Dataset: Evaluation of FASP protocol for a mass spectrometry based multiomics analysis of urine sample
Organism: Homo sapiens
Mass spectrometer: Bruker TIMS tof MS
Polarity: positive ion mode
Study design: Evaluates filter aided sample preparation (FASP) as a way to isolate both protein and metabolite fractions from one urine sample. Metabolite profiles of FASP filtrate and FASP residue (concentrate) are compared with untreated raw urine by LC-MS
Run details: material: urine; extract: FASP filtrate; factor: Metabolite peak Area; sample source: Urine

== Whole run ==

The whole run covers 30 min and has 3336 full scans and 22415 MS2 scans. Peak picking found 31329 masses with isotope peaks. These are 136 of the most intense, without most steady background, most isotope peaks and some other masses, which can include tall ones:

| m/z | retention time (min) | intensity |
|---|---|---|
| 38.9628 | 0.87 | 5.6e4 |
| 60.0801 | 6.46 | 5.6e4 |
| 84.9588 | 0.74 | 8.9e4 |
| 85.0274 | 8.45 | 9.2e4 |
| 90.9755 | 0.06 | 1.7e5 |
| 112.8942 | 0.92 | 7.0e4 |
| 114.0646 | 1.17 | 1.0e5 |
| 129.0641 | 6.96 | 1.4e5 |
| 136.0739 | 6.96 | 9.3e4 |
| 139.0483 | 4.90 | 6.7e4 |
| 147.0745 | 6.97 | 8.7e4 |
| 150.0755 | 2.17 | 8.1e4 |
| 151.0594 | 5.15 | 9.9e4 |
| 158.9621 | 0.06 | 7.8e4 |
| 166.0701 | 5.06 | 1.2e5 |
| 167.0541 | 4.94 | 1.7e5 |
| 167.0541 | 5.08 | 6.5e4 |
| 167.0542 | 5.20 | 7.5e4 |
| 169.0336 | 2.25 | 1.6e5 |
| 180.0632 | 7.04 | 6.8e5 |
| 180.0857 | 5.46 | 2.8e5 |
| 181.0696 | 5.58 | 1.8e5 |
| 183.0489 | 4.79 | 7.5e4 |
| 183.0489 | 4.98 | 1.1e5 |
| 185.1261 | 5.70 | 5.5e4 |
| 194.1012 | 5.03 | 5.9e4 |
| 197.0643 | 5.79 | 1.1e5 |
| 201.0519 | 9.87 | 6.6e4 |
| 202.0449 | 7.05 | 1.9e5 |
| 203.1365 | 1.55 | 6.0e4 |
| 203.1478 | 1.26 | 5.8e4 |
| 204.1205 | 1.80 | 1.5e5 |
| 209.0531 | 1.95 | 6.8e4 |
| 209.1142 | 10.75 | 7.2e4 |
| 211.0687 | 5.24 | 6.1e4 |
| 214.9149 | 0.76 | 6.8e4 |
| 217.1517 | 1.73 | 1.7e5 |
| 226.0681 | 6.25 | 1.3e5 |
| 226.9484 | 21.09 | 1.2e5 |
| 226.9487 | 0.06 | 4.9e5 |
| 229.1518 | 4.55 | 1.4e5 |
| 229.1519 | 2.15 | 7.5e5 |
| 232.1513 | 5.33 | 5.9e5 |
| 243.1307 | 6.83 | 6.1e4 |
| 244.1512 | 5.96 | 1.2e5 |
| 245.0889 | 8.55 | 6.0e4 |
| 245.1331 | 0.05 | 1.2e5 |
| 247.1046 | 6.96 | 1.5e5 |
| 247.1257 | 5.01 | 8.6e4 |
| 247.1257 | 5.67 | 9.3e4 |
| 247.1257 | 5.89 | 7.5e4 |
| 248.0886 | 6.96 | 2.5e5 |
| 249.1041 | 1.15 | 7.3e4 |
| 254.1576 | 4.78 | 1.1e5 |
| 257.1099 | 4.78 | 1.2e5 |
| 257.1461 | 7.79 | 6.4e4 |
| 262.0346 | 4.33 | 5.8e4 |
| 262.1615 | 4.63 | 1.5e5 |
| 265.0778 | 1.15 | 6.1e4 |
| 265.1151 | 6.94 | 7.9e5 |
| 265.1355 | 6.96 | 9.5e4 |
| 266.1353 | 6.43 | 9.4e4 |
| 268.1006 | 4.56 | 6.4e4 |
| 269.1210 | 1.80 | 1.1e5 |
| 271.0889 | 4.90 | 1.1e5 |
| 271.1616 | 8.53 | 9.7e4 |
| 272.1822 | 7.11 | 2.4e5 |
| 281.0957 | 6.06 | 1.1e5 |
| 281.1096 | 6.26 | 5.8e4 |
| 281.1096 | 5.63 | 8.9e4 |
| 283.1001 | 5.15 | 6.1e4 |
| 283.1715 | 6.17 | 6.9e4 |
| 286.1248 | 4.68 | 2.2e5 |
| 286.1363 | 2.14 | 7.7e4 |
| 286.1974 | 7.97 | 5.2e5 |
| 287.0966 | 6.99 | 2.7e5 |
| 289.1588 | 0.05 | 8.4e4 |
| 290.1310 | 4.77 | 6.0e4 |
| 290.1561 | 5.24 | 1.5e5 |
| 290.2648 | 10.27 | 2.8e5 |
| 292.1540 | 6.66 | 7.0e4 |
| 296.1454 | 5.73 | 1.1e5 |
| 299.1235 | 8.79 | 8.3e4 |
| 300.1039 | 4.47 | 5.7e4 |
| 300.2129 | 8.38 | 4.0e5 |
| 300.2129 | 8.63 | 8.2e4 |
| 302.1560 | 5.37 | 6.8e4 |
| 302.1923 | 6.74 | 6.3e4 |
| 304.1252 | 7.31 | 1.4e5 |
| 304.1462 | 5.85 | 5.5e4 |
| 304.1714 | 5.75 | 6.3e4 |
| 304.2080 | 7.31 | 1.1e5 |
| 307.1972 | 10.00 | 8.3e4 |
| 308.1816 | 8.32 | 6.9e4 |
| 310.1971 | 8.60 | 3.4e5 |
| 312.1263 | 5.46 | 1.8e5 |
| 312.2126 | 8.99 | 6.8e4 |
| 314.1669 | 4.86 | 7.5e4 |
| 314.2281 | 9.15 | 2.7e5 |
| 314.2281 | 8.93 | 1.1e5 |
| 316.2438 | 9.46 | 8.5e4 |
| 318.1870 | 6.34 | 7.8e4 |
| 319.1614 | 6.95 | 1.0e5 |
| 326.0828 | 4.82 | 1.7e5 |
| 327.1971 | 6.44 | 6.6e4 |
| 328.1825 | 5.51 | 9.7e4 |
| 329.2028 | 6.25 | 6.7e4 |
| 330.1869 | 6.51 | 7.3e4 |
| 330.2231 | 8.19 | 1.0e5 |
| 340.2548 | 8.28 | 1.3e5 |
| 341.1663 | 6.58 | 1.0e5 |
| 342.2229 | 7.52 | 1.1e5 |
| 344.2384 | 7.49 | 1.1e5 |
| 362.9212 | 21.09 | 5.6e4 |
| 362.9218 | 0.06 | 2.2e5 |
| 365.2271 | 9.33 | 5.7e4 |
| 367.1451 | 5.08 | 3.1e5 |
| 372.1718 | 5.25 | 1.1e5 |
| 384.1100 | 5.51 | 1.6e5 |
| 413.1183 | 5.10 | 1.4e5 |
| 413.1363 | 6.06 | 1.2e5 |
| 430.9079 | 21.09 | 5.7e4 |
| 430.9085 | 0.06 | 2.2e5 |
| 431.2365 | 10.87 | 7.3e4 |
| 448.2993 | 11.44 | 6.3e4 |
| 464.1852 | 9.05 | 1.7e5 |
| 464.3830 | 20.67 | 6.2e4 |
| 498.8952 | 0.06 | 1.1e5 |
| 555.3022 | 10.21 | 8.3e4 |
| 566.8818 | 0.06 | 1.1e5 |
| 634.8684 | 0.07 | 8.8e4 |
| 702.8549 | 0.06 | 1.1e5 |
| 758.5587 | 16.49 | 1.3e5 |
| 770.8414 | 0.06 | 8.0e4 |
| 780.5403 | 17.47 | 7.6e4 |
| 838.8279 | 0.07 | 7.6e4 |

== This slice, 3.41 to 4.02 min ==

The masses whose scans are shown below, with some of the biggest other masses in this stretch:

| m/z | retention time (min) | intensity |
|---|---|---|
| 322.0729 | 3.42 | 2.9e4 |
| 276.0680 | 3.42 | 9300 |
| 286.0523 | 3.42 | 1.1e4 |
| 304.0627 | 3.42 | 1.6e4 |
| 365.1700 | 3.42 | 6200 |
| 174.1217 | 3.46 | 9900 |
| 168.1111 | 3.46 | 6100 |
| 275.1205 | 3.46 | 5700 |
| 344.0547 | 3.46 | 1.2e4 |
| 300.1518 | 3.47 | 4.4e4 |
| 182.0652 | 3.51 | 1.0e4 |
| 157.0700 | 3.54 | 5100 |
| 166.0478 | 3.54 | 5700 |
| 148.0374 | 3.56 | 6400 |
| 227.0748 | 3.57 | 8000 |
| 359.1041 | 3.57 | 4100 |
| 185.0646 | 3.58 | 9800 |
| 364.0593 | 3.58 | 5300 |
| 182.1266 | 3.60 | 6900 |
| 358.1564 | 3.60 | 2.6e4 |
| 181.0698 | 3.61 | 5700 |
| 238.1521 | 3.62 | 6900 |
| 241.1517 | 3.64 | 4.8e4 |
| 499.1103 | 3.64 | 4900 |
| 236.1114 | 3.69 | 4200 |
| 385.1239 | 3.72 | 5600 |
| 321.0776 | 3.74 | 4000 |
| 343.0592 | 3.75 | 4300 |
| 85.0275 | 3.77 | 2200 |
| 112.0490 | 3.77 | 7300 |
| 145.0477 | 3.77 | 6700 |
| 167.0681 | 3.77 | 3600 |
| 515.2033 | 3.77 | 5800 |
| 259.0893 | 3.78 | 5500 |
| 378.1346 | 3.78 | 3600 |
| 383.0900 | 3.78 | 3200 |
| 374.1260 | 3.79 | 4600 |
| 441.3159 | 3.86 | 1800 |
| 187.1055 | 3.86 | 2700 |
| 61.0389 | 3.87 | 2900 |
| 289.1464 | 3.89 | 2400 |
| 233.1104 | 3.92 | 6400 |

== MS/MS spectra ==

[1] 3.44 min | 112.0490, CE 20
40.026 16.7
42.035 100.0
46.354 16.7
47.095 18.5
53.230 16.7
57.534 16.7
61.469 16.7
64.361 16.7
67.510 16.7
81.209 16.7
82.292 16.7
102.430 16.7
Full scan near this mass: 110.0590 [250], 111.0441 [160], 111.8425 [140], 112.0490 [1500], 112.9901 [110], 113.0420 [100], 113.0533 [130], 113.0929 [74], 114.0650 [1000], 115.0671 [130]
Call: Composition C4H6N3O+; not identified further. This scan alone may not settle the call. Much of the strong signal is not assigned to this ion.

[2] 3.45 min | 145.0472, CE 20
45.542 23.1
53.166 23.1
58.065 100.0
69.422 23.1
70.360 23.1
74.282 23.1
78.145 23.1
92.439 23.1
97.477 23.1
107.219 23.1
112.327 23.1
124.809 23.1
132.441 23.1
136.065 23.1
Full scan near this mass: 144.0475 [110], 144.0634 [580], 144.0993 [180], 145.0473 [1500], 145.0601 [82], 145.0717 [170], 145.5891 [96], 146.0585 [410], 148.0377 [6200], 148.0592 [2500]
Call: Composition C6H9O4+; not identified further. This scan alone may not settle the call. Much of the strong signal is not assigned to this ion.

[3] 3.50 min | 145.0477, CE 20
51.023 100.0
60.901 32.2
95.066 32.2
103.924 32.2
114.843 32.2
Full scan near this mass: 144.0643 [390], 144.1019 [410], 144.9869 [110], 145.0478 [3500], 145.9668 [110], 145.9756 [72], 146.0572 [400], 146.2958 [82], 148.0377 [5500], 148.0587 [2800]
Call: Best ion formula, uncertain: C6H9O4+. Much of the strong signal is not assigned to this ion.

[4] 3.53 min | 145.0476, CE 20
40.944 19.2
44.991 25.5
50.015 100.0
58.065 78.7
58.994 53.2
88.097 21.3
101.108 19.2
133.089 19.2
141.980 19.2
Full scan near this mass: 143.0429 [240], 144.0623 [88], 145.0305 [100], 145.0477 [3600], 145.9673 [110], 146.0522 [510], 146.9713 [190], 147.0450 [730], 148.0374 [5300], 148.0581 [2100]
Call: Composition C6H9O4+; not identified further. This scan alone may not settle the call. Much of the strong signal is not assigned to this ion.

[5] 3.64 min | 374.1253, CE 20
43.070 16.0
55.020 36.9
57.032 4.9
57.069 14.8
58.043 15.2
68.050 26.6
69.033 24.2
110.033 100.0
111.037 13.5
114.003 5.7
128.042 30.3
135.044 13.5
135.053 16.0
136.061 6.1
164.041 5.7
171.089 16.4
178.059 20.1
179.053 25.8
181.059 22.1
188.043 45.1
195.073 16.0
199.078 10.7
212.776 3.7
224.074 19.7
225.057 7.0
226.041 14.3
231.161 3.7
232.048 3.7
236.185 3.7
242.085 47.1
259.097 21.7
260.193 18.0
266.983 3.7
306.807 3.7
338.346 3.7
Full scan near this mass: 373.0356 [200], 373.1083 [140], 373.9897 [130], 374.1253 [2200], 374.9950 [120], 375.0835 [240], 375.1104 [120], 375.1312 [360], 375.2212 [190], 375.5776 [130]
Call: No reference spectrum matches. No confident formula. Losses from the precursor: C5H8O4 to 242.085. Fragments with one fitting formula: 68.050 C4H6N+, 57.069 C4H9+.

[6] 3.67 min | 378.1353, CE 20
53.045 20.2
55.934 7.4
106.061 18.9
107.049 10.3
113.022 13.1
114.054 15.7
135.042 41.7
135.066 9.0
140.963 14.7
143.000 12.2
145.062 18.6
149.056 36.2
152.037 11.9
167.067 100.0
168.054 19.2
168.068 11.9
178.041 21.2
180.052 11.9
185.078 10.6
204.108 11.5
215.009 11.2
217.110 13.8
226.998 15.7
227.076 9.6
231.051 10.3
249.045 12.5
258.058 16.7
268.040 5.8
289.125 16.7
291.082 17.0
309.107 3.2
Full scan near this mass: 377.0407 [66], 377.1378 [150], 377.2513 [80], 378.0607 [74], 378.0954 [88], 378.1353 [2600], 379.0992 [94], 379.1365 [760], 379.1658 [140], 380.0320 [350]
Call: Best ion formula, uncertain: C15H24NO10+. This scan alone may not settle the call. Much of the strong signal is not assigned to this ion.

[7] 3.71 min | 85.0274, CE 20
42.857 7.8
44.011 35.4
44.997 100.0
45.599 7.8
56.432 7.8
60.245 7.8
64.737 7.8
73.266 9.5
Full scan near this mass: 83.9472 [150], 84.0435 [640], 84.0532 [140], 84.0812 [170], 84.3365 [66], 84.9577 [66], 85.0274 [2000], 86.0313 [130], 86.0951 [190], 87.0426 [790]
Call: Best ion formula, uncertain: C4H5O2+. This scan alone may not settle the call.
Candidates for C4H4O2 [M+H]+, with the chance of each: 2-hydroxy-3-methylcycloprop-2-en-1-one, Cc1c(O)c1=O, p=0.19 | 2(5H)-Furanone, O=C1C=CCO1, p=0.07 | 2-methylideneoxetan-3-one, C=C1OCC1=O, p=0.04 | other, p=0.70
Annotated peaks: 44.997 = CHO2+ (loss of C3H4)

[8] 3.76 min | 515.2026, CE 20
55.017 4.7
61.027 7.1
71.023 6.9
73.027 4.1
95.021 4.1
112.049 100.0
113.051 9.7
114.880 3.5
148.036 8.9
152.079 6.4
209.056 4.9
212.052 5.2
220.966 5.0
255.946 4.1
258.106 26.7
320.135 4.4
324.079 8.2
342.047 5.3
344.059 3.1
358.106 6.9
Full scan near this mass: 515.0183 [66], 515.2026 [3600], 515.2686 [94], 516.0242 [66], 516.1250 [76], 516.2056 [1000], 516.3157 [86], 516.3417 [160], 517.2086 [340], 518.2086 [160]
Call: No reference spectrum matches. No confident formula. Fragments with one fitting formula: 71.023 C2H3N2O+, 61.027 C2H5O2+.

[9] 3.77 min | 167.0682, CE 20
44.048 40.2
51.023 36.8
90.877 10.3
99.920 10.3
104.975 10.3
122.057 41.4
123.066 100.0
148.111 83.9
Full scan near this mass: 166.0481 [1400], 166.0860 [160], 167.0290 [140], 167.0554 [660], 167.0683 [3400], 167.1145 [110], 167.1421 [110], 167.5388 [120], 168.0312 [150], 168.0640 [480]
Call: Best ion formula, uncertain: C9H11O3+. This scan alone may not settle the call. Much of the strong signal is not assigned to this ion.

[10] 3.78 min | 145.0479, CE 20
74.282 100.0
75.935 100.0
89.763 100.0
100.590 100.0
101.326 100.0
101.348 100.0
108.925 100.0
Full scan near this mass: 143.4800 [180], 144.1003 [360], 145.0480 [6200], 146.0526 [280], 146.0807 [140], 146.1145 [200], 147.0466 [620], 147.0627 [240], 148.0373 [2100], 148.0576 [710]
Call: Best ion formula, uncertain: C6H9O4+. This scan alone may not settle the call. Much of the strong signal is not assigned to this ion.

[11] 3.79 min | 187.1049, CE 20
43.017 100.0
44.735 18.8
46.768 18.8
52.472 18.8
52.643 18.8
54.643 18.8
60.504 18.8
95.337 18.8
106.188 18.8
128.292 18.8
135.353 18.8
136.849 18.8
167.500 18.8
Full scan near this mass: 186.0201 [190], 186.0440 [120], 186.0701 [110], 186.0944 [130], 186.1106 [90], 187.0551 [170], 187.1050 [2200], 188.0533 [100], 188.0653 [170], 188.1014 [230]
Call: Composition C8H15N2O3+; not identified further. This scan alone may not settle the call. Much of the strong signal is not assigned to this ion.

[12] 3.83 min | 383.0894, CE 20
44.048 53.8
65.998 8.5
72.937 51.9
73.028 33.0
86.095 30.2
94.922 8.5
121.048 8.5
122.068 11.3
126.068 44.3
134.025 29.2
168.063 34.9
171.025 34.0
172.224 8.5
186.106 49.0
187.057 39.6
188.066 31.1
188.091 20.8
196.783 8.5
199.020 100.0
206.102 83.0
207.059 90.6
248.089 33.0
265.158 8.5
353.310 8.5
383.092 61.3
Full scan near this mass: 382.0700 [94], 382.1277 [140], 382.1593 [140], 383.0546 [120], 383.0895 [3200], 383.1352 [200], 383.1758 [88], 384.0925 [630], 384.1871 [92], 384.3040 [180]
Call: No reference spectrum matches. Formula candidates: C16H19N2O7S+ 0.15. Losses from the precursor: C6H8O6 to 207.059. Fragments with one fitting formula: 86.095 C5H12N+, 73.028 C3H5O2+, 44.048 C2H6N+. Possible markers: 86.095 (leucine or isoleucine immonium).

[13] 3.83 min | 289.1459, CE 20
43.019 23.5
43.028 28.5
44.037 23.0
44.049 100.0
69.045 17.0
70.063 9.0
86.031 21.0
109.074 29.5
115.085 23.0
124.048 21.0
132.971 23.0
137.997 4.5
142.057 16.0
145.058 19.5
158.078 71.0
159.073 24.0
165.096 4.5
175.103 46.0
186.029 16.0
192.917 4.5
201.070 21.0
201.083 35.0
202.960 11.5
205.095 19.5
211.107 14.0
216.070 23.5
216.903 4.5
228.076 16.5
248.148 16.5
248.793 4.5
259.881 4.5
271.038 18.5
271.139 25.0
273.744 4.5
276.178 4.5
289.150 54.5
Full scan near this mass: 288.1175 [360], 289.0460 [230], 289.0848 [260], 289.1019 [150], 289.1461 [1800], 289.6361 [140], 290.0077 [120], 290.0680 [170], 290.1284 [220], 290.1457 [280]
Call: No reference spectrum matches. No confident formula. Fragments with one fitting formula: 115.085 C5H11N2O+, 69.045 C3H5N2+, 44.049 C2H6N+, 43.019 C2H3O+.

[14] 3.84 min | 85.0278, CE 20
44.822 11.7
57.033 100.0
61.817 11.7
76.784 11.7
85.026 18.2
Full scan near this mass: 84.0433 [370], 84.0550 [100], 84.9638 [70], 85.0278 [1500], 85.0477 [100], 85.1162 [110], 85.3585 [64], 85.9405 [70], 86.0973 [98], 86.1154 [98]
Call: Composition C4H5O2+; not identified further. This scan alone may not settle the call.
Candidates for C4H4O2 [M+H]+, with the chance of each: 2(5H)-Furanone, O=C1C=CCO1, p=0.13 | 3-methylcyclopropane-1,2-dione, CC1C(=O)C1=O, p=0.03 | other, p=0.84
Annotated peaks: 57.033 = C3H5O+ (loss of CO)

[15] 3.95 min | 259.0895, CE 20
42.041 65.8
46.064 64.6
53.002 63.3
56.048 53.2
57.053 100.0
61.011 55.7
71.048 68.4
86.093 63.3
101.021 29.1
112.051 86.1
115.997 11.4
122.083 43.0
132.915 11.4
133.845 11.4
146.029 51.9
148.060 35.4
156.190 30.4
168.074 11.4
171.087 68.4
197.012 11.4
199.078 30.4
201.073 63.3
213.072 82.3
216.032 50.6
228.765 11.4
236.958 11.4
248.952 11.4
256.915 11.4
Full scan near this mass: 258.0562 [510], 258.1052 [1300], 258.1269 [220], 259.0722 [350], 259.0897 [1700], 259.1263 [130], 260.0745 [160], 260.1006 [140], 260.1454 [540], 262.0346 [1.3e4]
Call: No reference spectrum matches. No confident formula. Fragments with one fitting formula: 56.048 C3H6N+, 46.064 C2H8N+.

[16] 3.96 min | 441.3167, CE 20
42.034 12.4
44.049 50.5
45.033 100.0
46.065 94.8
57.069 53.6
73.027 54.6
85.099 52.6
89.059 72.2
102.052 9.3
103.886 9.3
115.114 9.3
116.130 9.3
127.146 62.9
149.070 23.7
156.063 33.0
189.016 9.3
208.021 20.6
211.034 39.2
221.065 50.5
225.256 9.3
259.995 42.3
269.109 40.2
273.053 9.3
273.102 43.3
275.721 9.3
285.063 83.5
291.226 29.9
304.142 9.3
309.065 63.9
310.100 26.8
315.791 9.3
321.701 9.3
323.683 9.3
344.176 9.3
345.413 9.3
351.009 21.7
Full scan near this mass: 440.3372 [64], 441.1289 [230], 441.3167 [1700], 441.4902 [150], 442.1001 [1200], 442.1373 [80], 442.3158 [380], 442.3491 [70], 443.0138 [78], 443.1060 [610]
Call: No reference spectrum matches. No confident formula. Fragments with one fitting formula: 127.146 C9H19+, 89.059 C4H9O2+, 73.027 C3H5O2+, 57.069 C4H9+, 46.065 C2H8N+, 45.033 C2H5O+, 44.049 C2H6N+, 42.034 C2H4N+. Possible markers: 89.059 (polyethylene glycol unit). The spectrum may be mixed.

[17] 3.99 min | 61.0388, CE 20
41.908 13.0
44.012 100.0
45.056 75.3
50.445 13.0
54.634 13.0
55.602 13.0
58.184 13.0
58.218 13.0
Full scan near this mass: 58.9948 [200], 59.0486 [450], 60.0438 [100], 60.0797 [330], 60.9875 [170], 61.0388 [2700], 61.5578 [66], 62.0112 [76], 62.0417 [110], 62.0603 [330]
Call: Best ion formula, uncertain: CH5N2O+. Much of the strong signal is not assigned to this ion.

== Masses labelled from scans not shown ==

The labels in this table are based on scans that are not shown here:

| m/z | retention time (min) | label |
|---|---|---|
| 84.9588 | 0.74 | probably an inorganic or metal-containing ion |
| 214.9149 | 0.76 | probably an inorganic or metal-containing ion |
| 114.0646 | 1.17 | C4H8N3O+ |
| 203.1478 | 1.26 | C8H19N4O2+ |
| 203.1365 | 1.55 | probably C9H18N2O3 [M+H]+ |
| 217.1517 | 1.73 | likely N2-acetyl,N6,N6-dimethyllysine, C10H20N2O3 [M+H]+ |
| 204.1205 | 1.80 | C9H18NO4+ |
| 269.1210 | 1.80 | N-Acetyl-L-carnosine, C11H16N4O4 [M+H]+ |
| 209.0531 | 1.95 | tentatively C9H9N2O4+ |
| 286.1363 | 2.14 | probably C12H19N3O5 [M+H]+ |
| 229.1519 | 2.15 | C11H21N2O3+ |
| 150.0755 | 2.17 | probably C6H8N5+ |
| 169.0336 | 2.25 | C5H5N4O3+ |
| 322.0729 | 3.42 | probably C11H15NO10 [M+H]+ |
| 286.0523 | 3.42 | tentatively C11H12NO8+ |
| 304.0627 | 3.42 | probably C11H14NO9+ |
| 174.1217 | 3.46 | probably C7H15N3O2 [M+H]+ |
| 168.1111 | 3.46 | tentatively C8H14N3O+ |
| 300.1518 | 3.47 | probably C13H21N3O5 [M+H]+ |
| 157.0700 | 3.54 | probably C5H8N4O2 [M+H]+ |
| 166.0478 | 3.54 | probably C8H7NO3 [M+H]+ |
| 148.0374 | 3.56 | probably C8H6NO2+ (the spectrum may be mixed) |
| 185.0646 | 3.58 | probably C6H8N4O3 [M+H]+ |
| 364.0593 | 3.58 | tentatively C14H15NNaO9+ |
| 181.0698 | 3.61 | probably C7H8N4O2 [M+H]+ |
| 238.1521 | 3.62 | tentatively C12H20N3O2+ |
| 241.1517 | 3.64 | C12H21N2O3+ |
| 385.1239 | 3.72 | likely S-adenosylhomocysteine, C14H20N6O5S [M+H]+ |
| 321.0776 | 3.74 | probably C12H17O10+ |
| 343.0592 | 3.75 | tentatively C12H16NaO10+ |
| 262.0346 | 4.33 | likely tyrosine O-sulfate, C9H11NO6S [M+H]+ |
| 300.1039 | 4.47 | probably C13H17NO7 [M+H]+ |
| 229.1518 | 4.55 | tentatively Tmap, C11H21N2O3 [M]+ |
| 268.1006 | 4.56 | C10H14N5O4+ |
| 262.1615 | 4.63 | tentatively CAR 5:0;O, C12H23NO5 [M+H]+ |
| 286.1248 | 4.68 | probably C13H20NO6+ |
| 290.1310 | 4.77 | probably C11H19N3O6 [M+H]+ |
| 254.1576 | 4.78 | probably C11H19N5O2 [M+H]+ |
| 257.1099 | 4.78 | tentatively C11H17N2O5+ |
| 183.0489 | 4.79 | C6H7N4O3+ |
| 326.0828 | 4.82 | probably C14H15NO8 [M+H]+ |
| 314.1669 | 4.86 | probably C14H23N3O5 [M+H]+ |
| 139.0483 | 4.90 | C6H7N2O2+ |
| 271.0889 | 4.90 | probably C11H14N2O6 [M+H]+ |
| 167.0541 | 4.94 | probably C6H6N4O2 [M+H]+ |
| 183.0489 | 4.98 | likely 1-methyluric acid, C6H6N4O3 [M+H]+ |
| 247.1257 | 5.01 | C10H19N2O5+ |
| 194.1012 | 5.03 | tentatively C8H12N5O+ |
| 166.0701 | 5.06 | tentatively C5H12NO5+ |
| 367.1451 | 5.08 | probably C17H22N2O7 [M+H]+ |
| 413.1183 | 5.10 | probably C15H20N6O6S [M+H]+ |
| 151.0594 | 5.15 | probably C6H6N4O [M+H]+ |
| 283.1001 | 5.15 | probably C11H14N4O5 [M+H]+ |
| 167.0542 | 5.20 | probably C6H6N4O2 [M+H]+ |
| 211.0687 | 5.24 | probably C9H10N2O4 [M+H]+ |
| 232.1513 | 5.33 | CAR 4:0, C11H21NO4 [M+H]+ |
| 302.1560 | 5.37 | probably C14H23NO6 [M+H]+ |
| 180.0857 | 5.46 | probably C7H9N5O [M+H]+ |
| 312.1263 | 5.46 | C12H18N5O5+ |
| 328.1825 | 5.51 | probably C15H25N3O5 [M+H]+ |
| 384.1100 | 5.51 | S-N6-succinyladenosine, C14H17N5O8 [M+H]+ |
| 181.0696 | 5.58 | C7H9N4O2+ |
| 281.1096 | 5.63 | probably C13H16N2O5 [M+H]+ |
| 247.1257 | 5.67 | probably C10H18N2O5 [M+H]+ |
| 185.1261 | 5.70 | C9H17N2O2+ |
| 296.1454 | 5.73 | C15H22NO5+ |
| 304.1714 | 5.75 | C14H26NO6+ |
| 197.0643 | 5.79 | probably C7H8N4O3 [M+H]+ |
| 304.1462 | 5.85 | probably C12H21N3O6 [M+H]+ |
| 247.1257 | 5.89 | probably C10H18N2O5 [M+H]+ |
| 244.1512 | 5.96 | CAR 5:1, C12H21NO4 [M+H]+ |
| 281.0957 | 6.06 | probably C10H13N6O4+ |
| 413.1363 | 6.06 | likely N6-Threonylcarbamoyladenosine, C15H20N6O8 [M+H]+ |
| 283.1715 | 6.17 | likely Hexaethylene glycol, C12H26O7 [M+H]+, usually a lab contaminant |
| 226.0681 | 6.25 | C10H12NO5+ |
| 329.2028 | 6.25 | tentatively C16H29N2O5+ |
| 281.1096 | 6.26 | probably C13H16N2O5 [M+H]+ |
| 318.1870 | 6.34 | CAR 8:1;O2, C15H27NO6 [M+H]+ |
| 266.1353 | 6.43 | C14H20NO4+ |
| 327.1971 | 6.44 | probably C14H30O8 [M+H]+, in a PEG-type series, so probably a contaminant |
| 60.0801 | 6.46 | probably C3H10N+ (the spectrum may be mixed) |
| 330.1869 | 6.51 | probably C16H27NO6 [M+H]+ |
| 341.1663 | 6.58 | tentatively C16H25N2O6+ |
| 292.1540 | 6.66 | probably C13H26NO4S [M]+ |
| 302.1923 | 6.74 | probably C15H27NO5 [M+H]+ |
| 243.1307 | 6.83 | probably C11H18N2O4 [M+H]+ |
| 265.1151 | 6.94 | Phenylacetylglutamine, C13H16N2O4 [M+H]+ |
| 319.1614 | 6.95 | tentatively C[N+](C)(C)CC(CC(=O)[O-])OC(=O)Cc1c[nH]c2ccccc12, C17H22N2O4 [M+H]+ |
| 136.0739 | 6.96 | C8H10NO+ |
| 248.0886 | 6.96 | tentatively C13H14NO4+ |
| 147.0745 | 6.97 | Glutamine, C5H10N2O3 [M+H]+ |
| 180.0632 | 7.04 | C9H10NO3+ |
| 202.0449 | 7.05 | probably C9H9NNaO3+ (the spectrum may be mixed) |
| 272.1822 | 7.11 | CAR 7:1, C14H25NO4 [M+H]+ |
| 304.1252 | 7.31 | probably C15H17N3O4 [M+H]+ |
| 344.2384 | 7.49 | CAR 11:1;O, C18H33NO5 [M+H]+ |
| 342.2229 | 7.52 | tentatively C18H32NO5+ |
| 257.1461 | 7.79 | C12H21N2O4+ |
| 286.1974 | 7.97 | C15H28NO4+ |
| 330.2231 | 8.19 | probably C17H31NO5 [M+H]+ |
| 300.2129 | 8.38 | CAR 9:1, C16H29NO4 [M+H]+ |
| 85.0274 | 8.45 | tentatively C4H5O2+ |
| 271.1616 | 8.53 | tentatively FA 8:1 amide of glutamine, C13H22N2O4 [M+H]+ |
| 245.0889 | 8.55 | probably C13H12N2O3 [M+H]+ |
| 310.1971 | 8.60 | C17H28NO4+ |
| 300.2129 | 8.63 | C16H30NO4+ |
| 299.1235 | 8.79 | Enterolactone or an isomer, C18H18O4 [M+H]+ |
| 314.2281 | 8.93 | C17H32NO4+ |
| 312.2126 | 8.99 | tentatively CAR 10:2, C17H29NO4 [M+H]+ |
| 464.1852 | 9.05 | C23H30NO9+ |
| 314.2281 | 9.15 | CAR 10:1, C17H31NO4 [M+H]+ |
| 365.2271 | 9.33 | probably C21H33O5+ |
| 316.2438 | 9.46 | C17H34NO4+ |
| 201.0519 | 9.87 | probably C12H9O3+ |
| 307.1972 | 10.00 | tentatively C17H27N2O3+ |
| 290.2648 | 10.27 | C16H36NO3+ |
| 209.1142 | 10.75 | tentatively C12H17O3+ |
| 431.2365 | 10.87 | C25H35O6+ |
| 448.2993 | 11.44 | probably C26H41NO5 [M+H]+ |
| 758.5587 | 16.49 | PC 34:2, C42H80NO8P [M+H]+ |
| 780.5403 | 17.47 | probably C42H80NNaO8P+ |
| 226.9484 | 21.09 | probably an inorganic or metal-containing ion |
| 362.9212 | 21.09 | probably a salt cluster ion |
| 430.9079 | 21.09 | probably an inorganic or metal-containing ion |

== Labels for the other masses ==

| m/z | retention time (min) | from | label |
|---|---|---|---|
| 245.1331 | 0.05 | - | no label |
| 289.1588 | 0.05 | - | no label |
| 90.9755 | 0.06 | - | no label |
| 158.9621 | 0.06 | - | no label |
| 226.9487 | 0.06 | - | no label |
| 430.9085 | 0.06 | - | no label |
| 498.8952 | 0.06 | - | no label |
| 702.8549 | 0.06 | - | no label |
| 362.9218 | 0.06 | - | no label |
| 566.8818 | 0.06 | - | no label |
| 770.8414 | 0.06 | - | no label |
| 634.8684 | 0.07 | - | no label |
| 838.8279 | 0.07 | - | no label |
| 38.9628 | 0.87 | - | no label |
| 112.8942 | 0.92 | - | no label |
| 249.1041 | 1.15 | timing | probably [2M+Na]+ of the molecule that gives 114.0646 (C4H7N3O) |
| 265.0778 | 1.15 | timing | probably [2M+K]+ of the molecule that gives 114.0646 (C4H7N3O) |
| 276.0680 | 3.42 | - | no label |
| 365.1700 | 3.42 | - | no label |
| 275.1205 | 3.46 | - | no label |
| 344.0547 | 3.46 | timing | probably [M+Na]+ of the molecule that gives 322.0729 (C11H15NO10) |
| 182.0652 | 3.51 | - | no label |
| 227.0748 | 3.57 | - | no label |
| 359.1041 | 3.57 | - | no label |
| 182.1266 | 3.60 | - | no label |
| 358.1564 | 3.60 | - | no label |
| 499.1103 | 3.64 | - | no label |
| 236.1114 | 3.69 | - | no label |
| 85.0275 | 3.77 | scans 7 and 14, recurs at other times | tentatively C4H5O2+ (perhaps background, or a peak's tail) |
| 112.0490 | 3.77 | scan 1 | probably C4H6N3O+ (the spectrum may be mixed) |
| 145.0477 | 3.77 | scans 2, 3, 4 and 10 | probably C6H9O4+ (the spectrum may be mixed) |
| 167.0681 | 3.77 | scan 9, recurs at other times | tentatively C9H11O3+ (the spectrum may be mixed) (perhaps background, or a peak's tail) |
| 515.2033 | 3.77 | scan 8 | no label |
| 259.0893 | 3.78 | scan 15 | no label |
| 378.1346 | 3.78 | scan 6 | tentatively C15H24NO10+ (the spectrum may be mixed) |
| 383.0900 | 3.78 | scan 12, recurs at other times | no label (perhaps background, or a peak's tail) |
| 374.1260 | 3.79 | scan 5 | no label |
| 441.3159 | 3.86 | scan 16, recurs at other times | no label (perhaps background, or a peak's tail) |
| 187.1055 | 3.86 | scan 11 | probably C8H15N2O3+ (the spectrum may be mixed) |
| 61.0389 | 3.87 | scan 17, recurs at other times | tentatively CH5N2O+ (the spectrum may be mixed) (perhaps background, or a peak's tail) |
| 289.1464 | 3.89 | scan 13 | no label |
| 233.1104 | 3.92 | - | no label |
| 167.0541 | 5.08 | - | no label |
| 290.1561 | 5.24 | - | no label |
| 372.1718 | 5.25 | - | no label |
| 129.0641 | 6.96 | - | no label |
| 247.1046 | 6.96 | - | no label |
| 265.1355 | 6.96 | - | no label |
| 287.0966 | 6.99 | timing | probably [M+Na]+ of the molecule that gives 265.1151 (Phenylacetylglutamine) |
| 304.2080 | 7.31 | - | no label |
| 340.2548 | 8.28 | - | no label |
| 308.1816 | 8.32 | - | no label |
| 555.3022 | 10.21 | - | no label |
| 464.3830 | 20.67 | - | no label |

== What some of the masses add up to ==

- At 1.17 min, 3 masses probably come from one molecule, C4H7N3O: 114.0646 [M+H]+, 249.1041 [2M+Na]+ and 265.0778 [2M+K]+.
- At 3.42 min, 2 masses probably come from one molecule, C11H15NO10: 322.0729 [M+H]+ and 344.0547 [M+Na]+.
- At 6.94 min, 2 masses probably come from one molecule, Phenylacetylglutamine (C13H16N2O4): 265.1151 [M+H]+ and 287.0966 [M+Na]+.